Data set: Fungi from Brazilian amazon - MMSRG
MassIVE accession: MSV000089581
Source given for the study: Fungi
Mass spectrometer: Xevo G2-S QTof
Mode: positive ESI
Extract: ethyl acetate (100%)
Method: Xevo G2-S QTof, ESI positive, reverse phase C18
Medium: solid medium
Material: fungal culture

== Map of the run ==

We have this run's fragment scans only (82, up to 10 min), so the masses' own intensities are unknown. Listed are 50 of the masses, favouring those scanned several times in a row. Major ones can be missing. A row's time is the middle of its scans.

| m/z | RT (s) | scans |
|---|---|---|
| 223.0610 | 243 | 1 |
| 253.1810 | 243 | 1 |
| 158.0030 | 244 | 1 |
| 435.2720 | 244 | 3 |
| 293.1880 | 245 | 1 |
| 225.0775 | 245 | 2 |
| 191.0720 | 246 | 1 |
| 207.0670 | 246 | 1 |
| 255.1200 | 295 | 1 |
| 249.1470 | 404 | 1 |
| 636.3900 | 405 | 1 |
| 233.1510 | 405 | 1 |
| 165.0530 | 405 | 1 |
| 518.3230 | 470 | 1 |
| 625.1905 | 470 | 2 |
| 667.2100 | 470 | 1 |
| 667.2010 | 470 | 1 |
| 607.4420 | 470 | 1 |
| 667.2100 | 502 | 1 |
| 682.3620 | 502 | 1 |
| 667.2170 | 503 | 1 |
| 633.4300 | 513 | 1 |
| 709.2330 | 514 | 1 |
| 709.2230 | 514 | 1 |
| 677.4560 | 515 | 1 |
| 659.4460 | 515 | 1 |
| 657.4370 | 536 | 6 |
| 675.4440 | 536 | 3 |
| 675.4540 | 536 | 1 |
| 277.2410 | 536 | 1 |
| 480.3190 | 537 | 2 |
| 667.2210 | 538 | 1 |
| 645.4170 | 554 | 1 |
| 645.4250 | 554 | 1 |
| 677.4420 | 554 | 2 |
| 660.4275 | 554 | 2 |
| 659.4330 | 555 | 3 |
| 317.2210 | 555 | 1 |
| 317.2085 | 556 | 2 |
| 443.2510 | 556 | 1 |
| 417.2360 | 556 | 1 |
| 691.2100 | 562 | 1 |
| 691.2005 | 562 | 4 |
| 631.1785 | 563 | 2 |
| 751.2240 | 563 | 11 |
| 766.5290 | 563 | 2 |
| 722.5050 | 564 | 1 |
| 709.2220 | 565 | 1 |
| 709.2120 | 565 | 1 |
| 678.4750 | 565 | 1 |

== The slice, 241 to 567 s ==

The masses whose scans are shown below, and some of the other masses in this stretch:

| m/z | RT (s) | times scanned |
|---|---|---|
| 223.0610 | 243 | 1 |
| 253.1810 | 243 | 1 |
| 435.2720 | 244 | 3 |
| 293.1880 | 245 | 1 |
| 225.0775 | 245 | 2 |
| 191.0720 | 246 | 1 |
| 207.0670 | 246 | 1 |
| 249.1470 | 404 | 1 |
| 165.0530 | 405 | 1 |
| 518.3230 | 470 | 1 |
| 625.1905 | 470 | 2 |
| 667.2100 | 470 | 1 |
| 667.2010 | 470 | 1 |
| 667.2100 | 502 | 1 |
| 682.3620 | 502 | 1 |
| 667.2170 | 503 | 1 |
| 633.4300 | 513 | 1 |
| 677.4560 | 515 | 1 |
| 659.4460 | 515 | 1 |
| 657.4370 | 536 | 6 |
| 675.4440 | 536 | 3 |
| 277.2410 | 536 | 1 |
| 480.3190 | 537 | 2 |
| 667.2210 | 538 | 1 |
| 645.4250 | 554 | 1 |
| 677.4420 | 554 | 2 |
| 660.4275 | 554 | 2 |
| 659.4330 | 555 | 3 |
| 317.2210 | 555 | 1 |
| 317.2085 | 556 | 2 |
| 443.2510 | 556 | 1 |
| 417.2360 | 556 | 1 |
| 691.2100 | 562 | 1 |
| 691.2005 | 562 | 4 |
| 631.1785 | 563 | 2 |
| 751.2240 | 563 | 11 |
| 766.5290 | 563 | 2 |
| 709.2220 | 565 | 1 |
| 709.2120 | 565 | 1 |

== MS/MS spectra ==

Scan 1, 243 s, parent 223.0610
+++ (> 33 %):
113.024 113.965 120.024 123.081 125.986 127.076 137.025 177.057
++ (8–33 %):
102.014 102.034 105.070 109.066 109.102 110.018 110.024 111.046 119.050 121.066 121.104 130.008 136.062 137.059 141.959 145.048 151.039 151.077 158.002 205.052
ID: Tentative composition C11H11O5+.

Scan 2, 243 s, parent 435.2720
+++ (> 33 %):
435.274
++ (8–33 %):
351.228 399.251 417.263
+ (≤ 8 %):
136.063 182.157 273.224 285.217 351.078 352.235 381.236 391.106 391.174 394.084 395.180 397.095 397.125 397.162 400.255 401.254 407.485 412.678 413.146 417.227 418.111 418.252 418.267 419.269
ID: Tentative composition C25H39O6+.
Peak formulas, by exact mass:
  351.228 = C24H31O2+
  399.251 = C25H35O4+
  417.263 = C25H37O5+
  435.274 = precursor

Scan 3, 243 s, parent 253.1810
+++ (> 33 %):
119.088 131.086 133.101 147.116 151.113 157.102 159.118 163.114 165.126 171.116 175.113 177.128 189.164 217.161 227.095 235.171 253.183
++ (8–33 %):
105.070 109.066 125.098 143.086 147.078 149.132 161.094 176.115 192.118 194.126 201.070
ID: Composition C15H25O3+; not identified further.
Peak formulas, by exact mass:
  105.070 = C8H9+
  109.066 = C7H9O+
  131.086 = C10H11+
  133.101 = C10H13+
  147.116 = C11H15+
  149.132 = C11H17+
  151.113 = C10H15O+
  157.102 = C12H13+
  159.118 = C12H15+
  165.126 = C11H17O+
  171.116 = C13H15+
  175.113 = C12H15O+
  177.128 = C12H17O+
  189.164 = C14H21+
  235.171 = C15H23O2+

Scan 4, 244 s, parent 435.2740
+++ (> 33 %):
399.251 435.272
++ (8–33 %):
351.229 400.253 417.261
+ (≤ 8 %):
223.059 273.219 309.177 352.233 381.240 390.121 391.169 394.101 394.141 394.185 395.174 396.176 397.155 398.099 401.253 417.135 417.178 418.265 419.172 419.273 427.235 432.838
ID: Tentative composition C25H39O6+.
Peak formulas, by exact mass:
  273.219 = C19H29O+
  351.229 = C24H31O2+
  399.251 = C25H35O4+
  417.261 = C25H37O5+
  435.272 = precursor

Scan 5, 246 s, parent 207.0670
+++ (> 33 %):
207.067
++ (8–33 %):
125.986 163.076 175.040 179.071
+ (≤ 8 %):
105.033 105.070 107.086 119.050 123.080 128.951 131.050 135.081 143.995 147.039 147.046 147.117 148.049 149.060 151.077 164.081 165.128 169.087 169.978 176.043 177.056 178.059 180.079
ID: Tentative composition C11H11O4+. Another ion of the same compound would help confirm this.
Peak formulas, by exact mass:
  105.033 = C7H5O+
  105.070 = C8H9+
  107.086 = C8H11+
  119.050 = C8H7O+
  123.080 = C8H11O+
  131.050 = C9H7O+
  135.081 = C9H11O+
  149.060 = C9H9O2+
  163.076 = C10H11O2+
  175.040 = C10H7O3+
  177.056 = C10H9O3+
  179.071 = C10H11O3+
  207.067 = precursor

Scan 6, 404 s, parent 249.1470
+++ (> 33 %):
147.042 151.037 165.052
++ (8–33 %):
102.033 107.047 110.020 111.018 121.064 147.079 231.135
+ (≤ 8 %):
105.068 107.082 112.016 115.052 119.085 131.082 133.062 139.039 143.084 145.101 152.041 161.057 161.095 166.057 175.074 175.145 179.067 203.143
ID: Ion C15H21O3+, likely [M+H]+ of C15H20O3; structure open. Class: Prenol lipids.
Ranked candidates:
  7-Deoxy-7,8-didehydrosydonic acid, CC(=CCCC(C)C)c1ccc(C(=O)O)cc1O as [M+H]+ 10%
  3-hydroxy-4-(2-hydroxy-6-methylheptan-2-yl)benzoic acid, CC(C)CCCC(C)(O)c1ccc(C(=O)O)cc1O as [M+H-H2O]+ 3%
  none of these 87%
Peak formulas, by exact mass:
  105.068 = C8H9+
  107.047 = C7H7O+
  115.052 = C9H7+
  119.085 = C9H11+
  121.064 = C8H9O+
  139.039 = C7H7O3+
  143.084 = C11H11+
  145.101 = C11H13+
  147.079 = C10H11O+
  151.037 = C8H7O3+
  161.095 = C11H13O+
  175.074 = C11H11O2+
  203.143 = C14H19O+
  231.135 = C15H19O2+

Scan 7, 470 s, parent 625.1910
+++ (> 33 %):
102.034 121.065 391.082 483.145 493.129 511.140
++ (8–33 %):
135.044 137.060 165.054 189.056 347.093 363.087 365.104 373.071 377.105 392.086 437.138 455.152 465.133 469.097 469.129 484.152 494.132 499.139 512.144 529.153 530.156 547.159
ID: Tentative composition C32H33O13+.
Peak formulas, by exact mass:
  121.065 = C8H9O+
  135.044 = C8H7O2+
  137.060 = C8H9O2+
  165.054 = C9H9O3+
  189.056 = C11H9O3+
  363.087 = C21H15O6+
  373.071 = C22H13O6+
  469.097 = C20H21O13+
  469.129 = C21H25O12+
  529.153 = C30H25O9+
  547.159 = C30H27O10+

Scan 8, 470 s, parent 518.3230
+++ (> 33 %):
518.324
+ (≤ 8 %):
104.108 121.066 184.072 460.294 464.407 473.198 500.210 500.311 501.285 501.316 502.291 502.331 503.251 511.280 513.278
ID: Tentatively the lipid LPC 18:3 (C26H48NO7P, [M+H]+).
Peak formulas, by exact mass:
  104.108 = C5H14NO+
  121.066 = C8H9O+
  184.072 = C5H15NO4P+
  500.311 = C26H47NO6P+
  502.291 = C25H45NO7P+
  518.324 = precursor

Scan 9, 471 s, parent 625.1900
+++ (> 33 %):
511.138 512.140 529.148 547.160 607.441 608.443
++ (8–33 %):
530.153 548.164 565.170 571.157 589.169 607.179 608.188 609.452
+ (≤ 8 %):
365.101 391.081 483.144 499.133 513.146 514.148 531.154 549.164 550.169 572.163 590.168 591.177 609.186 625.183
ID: Tentative composition C32H33O13+.
Ranked candidates for C32H32O13 [M+H]+:
  CC(=O)OC1C(C)CC(=O)C2=C(O)c3c(O)ccc(-c4ccc5c(c4O)C(=O)CC(CO)(C4OC(=O)CC4C)O5)c3OC21CO 7%
  Diaporxanthone A, CC(=O)OC1C(C)CC(=O)C2=C(O)c3c(ccc(-c4ccc5c(c4O)C(=O)CC(CO)(C4OC(=O)CC4C)O5)c3O)OC21CO 6%
  none of these 87%
Peak formulas, by exact mass:
  391.081 = C22H15O7+
  529.148 = C30H25O9+
  547.160 = C30H27O10+
  565.170 = C30H29O11+
  571.157 = C32H27O10+
  589.169 = C32H29O11+
  607.179 = C32H31O12+
  625.183 = precursor

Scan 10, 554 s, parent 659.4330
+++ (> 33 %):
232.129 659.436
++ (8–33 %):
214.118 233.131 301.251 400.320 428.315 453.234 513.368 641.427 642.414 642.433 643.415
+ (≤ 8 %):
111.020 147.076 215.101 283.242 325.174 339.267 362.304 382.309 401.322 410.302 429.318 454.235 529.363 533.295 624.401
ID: Ion C36H59N4O7+, likely [M+H]+ of C36H58N4O7; structure open. This scan alone may not settle the call.
Ranked candidates for C36H58N4O7 [M+H]+:
  Fusaristatin A, C=C1NC(=O)C(C)C(CCC(C)C(=O)C=CC(C)=CCCC(C)CCCCCC)OC(=O)C(CCC(N)=O)NC(=O)C(C)CNC1=O 17%
  none of these 83%
Peak formulas, by exact mass:
  214.118 = C9H16N3O3+
  215.101 = C9H15N2O4+
  232.129 = C9H18N3O4+
  453.234 = C21H33N4O7+
  533.295 = C27H41N4O7+
  624.401 = C36H54N3O6+
  641.427 = C36H57N4O6+
  642.414 = C36H56N3O7+
  659.436 = precursor

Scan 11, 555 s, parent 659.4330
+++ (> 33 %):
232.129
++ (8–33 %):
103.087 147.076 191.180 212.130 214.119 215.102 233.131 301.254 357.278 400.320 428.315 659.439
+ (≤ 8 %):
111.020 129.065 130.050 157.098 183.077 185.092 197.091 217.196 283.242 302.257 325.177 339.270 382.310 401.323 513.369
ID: Ion C36H59N4O7+, likely [M+H]+ of C36H58N4O7; structure open.
Ranked candidates for C36H58N4O7 [M+H]+:
  Fusaristatin A, C=C1NC(=O)C(C)C(CCC(C)C(=O)C=CC(C)=CCCC(C)CCCCCC)OC(=O)C(CCC(N)=O)NC(=O)C(C)CNC1=O 20%
  none of these 80%
Peak formulas, by exact mass:
  103.087 = C4H11N2O+
  111.020 = C4H3N2O2+
  129.065 = C5H9N2O2+
  130.050 = C5H8NO3+
  147.076 = C5H11N2O3+
  157.098 = C7H13N2O2+
  183.077 = C8H11N2O3+
  185.092 = C8H13N2O3+
  191.180 = C14H23+
  197.091 = C9H13N2O3+
  212.130 = C11H18NO3+
  214.119 = C9H16N3O3+
  215.102 = C9H15N2O4+
  217.196 = C16H25+
  232.129 = C9H18N3O4+
  283.242 = C21H31+
  301.254 = C21H33O+
  339.270 = C24H35O+
  659.439 = precursor

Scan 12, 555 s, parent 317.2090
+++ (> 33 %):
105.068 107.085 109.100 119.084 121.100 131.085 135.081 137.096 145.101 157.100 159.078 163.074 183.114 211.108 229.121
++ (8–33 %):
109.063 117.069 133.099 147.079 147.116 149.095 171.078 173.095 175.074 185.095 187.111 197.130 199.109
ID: Ion C20H29O3+, likely [M+H]+ of C20H28O3; structure open.
Peak formulas, by exact mass:
  105.068 = C8H9+
  107.085 = C8H11+
  109.063 = C7H9O+
  109.100 = C8H13+
  117.069 = C9H9+
  119.084 = C9H11+
  121.100 = C9H13+
  131.085 = C10H11+
  133.099 = C10H13+
  135.081 = C9H11O+
  137.096 = C9H13O+
  145.101 = C11H13+
  147.079 = C10H11O+
  147.116 = C11H15+
  149.095 = C10H13O+
  157.100 = C12H13+
  163.074 = C10H11O2+
  171.078 = C12H11O+
  173.095 = C12H13O+
  175.074 = C11H11O2+
  185.095 = C13H13O+
  187.111 = C13H15O+
  197.130 = C15H17+
  199.109 = C14H15O+
  229.121 = C15H17O2+

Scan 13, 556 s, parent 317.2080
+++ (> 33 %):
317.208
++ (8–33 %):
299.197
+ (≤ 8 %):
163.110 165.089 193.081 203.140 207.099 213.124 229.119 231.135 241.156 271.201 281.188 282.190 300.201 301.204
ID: Tentative composition C15H29N2O5+. Possibly formed in the source.
Peak formulas, by exact mass:
  165.089 = C10H13O2+
  193.081 = C6H13N2O5+
  229.119 = C10H17N2O4+
  271.201 = C14H27N2O3+
  281.188 = C15H25N2O3+
  299.197 = C15H27N2O4+
  317.208 = precursor

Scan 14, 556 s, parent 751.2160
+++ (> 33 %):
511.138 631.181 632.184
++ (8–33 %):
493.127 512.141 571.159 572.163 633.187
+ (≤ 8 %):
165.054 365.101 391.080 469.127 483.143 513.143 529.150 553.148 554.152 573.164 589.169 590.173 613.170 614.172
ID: [M+H]+ of C38H38O16; probably CC(=O)OCC12Oc3c(-c4ccc(O)c5c4OC4(COC(C)=O)C(C(=O)CC(C)C4OC(C)=O)C5=O)ccc(O)c3C(=O)C1C(=O)CC(C)C2OC(C)=O or a near isomer. Class: Benzopyrans.
Ranked candidates for C38H38O16 [M+H]+:
  CC(=O)OCC12Oc3c(-c4ccc(O)c5c4OC4(COC(C)=O)C(C(=O)CC(C)C4OC(C)=O)C5=O)ccc(O)c3C(=O)C1C(=O)CC(C)C2OC(C)=O 31%
  Dicerandrol C, CC(=O)OCC12Oc3ccc(-c4ccc5c(c4O)C(=O)C4=C(O)CC(C)C(OC(C)=O)C4(COC(C)=O)O5)c(O)c3C(=O)C1=C(O)CC(C)C2OC(C)=O 8%
  Phomoxanthone B, CC(=O)OCC12Oc3ccc(-c4ccc(O)c5c4OC4(COC(C)=O)C(=C(O)CC(C)C4OC(C)=O)C5=O)c(O)c3C(=O)C1=C(O)CC(C)C2OC(C)=O 7%
  none of these 54%
Peak formulas, by exact mass:
  469.127 = C28H21O7+
  483.143 = C29H23O7+
  493.127 = C30H21O7+
  571.159 = C32H27O10+
  589.169 = C32H29O11+
  631.181 = C34H31O12+

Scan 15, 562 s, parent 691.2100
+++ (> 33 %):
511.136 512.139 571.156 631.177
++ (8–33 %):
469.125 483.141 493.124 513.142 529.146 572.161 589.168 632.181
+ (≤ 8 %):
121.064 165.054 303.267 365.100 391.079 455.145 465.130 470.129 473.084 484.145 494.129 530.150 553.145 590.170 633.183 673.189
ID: Tentative composition C36H35O14+. Another ion of the same compound would help confirm this.
Peak formulas, by exact mass:
  165.054 = C9H9O3+
  365.100 = C21H17O6+
  391.079 = C22H15O7+
  469.125 = C28H21O7+
  483.141 = C29H23O7+
  493.124 = C30H21O7+
  511.136 = C30H23O8+
  529.146 = C30H25O9+
  571.156 = C32H27O10+
  589.168 = C32H29O11+
  631.177 = C34H31O12+

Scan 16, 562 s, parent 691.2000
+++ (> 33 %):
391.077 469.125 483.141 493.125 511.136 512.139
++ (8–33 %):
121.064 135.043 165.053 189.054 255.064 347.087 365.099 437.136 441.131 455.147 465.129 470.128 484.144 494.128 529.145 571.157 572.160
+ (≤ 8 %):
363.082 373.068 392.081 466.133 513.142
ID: Tentative composition C36H35O14+. Another ion of the same compound would help confirm this.
Peak formulas, by exact mass:
  121.064 = C8H9O+
  135.043 = C8H7O2+
  165.053 = C9H9O3+
  189.054 = C11H9O3+
  255.064 = C15H11O4+
  391.077 = C22H15O7+
  437.136 = C28H21O5+
  441.131 = C27H21O6+
  455.147 = C28H23O6+
  465.129 = C29H21O6+
  469.125 = C28H21O7+
  483.141 = C29H23O7+
  493.125 = C30H21O7+
  511.136 = C30H23O8+
  529.145 = C30H25O9+
  571.157 = C32H27O10+

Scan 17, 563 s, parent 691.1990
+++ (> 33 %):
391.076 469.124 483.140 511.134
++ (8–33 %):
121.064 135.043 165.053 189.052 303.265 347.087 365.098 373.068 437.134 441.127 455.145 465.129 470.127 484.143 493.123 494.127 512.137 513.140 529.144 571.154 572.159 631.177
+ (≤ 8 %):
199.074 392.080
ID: Tentative composition C36H35O14+. Another ion of the same compound would help confirm this.
Peak formulas, by exact mass:
  121.064 = C8H9O+
  135.043 = C8H7O2+
  165.053 = C9H9O3+
  199.074 = C13H11O2+
  391.076 = C22H15O7+
  437.134 = C28H21O5+
  441.127 = C16H25O14+
  455.145 = C28H23O6+
  465.129 = C29H21O6+
  469.124 = C28H21O7+
  483.140 = C29H23O7+
  493.123 = C30H21O7+
  511.134 = C30H23O8+
  529.144 = C30H25O9+
  571.154 = C32H27O10+
  631.177 = C34H31O12+

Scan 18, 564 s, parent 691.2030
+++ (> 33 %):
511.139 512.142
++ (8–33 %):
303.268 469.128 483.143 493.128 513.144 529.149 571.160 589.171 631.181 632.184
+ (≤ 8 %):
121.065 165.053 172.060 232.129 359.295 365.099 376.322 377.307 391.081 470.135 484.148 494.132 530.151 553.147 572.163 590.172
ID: Composition C36H35O14+; not identified further. Another ion of the same compound would help confirm this.
Peak formulas, by exact mass:
  165.053 = C9H9O3+
  391.081 = C22H15O7+
  483.143 = C29H23O7+
  511.139 = C30H23O8+
  529.149 = C30H25O9+
  553.147 = C32H25O9+
  571.160 = C32H27O10+
  589.171 = C32H29O11+
  631.181 = C34H31O12+

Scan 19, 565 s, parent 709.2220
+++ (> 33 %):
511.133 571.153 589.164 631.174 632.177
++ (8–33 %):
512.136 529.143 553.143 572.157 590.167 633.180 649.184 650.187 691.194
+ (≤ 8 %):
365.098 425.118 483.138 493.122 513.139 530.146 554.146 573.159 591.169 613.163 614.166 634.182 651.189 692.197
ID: [M+H]+ of C36H36O15; a weak lead is 12-deacetylphomoxanthone, CC(=O)OCC12Oc3c(-c4ccc(O)c5c4OC4(CO)C(=C5O)C(=O)CC(C)C4OC(C)=O)ccc(O)c3C(O)=C1C(=O)CC(C)C2OC(C)=O or something close to it. Class: Benzopyrans.
Peak formulas, by exact mass:
  493.122 = C19H25O15+
  511.133 = C30H23O8+
  529.143 = C30H25O9+
  571.153 = C32H27O10+
  589.164 = C32H29O11+
  613.163 = C34H29O11+
  631.174 = C34H31O12+
  649.184 = C34H33O13+
  691.194 = C36H35O14+

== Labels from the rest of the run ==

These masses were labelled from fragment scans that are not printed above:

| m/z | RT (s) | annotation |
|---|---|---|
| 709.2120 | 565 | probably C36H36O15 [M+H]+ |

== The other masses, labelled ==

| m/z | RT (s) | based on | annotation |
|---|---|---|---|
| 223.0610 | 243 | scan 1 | tentatively C11H11O5+ |
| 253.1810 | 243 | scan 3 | C15H25O3+ |
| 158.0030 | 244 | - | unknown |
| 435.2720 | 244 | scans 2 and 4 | tentatively C25H39O6+ |
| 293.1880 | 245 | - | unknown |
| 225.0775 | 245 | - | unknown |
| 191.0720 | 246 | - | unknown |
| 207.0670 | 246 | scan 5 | tentatively C11H11O4+ |
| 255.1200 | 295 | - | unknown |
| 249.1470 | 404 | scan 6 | probably C15H20O3 [M+H]+ |
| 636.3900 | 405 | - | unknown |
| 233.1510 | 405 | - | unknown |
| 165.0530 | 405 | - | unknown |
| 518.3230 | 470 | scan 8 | tentatively LPC 18:3, C26H48NO7P [M+H]+ |
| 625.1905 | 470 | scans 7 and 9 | tentatively C32H33O13+ |
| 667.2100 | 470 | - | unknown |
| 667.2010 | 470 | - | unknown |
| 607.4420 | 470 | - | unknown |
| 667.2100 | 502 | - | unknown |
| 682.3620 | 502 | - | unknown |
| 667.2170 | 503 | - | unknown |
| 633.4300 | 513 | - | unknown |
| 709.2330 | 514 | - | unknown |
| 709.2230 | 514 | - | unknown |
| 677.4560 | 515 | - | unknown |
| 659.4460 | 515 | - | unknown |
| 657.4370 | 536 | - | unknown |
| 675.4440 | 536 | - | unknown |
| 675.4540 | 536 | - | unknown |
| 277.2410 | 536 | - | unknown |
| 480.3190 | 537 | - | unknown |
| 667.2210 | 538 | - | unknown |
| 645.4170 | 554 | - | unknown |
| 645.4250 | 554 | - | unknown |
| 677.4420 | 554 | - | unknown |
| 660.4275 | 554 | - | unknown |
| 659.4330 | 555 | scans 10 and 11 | probably C36H58N4O7 [M+H]+ |
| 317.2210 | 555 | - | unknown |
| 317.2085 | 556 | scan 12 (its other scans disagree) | probably C20H28O3 [M+H]+ |
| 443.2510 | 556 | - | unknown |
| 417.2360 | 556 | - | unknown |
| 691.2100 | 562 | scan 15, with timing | probably [M+H-H2O]+ of the molecule that gives 709.2220 (tentatively 12-deacetylphomoxanthone or an isomer) |
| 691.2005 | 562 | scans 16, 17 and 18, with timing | probably [M+H-H2O]+ of the molecule that gives 709.2120 (C36H36O15) |
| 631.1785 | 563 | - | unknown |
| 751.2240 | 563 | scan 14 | likely CC(=O)OCC12Oc3c(-c4ccc(O)c5c4OC4(COC(C)=O)C(C(=O)CC(C)C4OC(C)=O)C5=O)ccc(O)c3C(=O)C1C(=O)CC(C)C2OC(C)=O or an isomer, C38H38O16 [M+H]+ |
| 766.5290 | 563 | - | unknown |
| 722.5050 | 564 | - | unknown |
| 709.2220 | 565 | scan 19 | tentatively 12-deacetylphomoxanthone or an isomer, C36H36O15 [M+H]+ |
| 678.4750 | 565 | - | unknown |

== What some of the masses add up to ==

- At 565 s, 2 masses probably come from one molecule, tentatively 12-deacetylphomoxanthone or an isomer (C36H36O15): 709.2220 [M+H]+ and 691.2100 [M+H-H2O]+.
- At 565 s, 2 masses probably come from one molecule, C36H36O15: 709.2120 [M+H]+ and 691.2005 [M+H-H2O]+.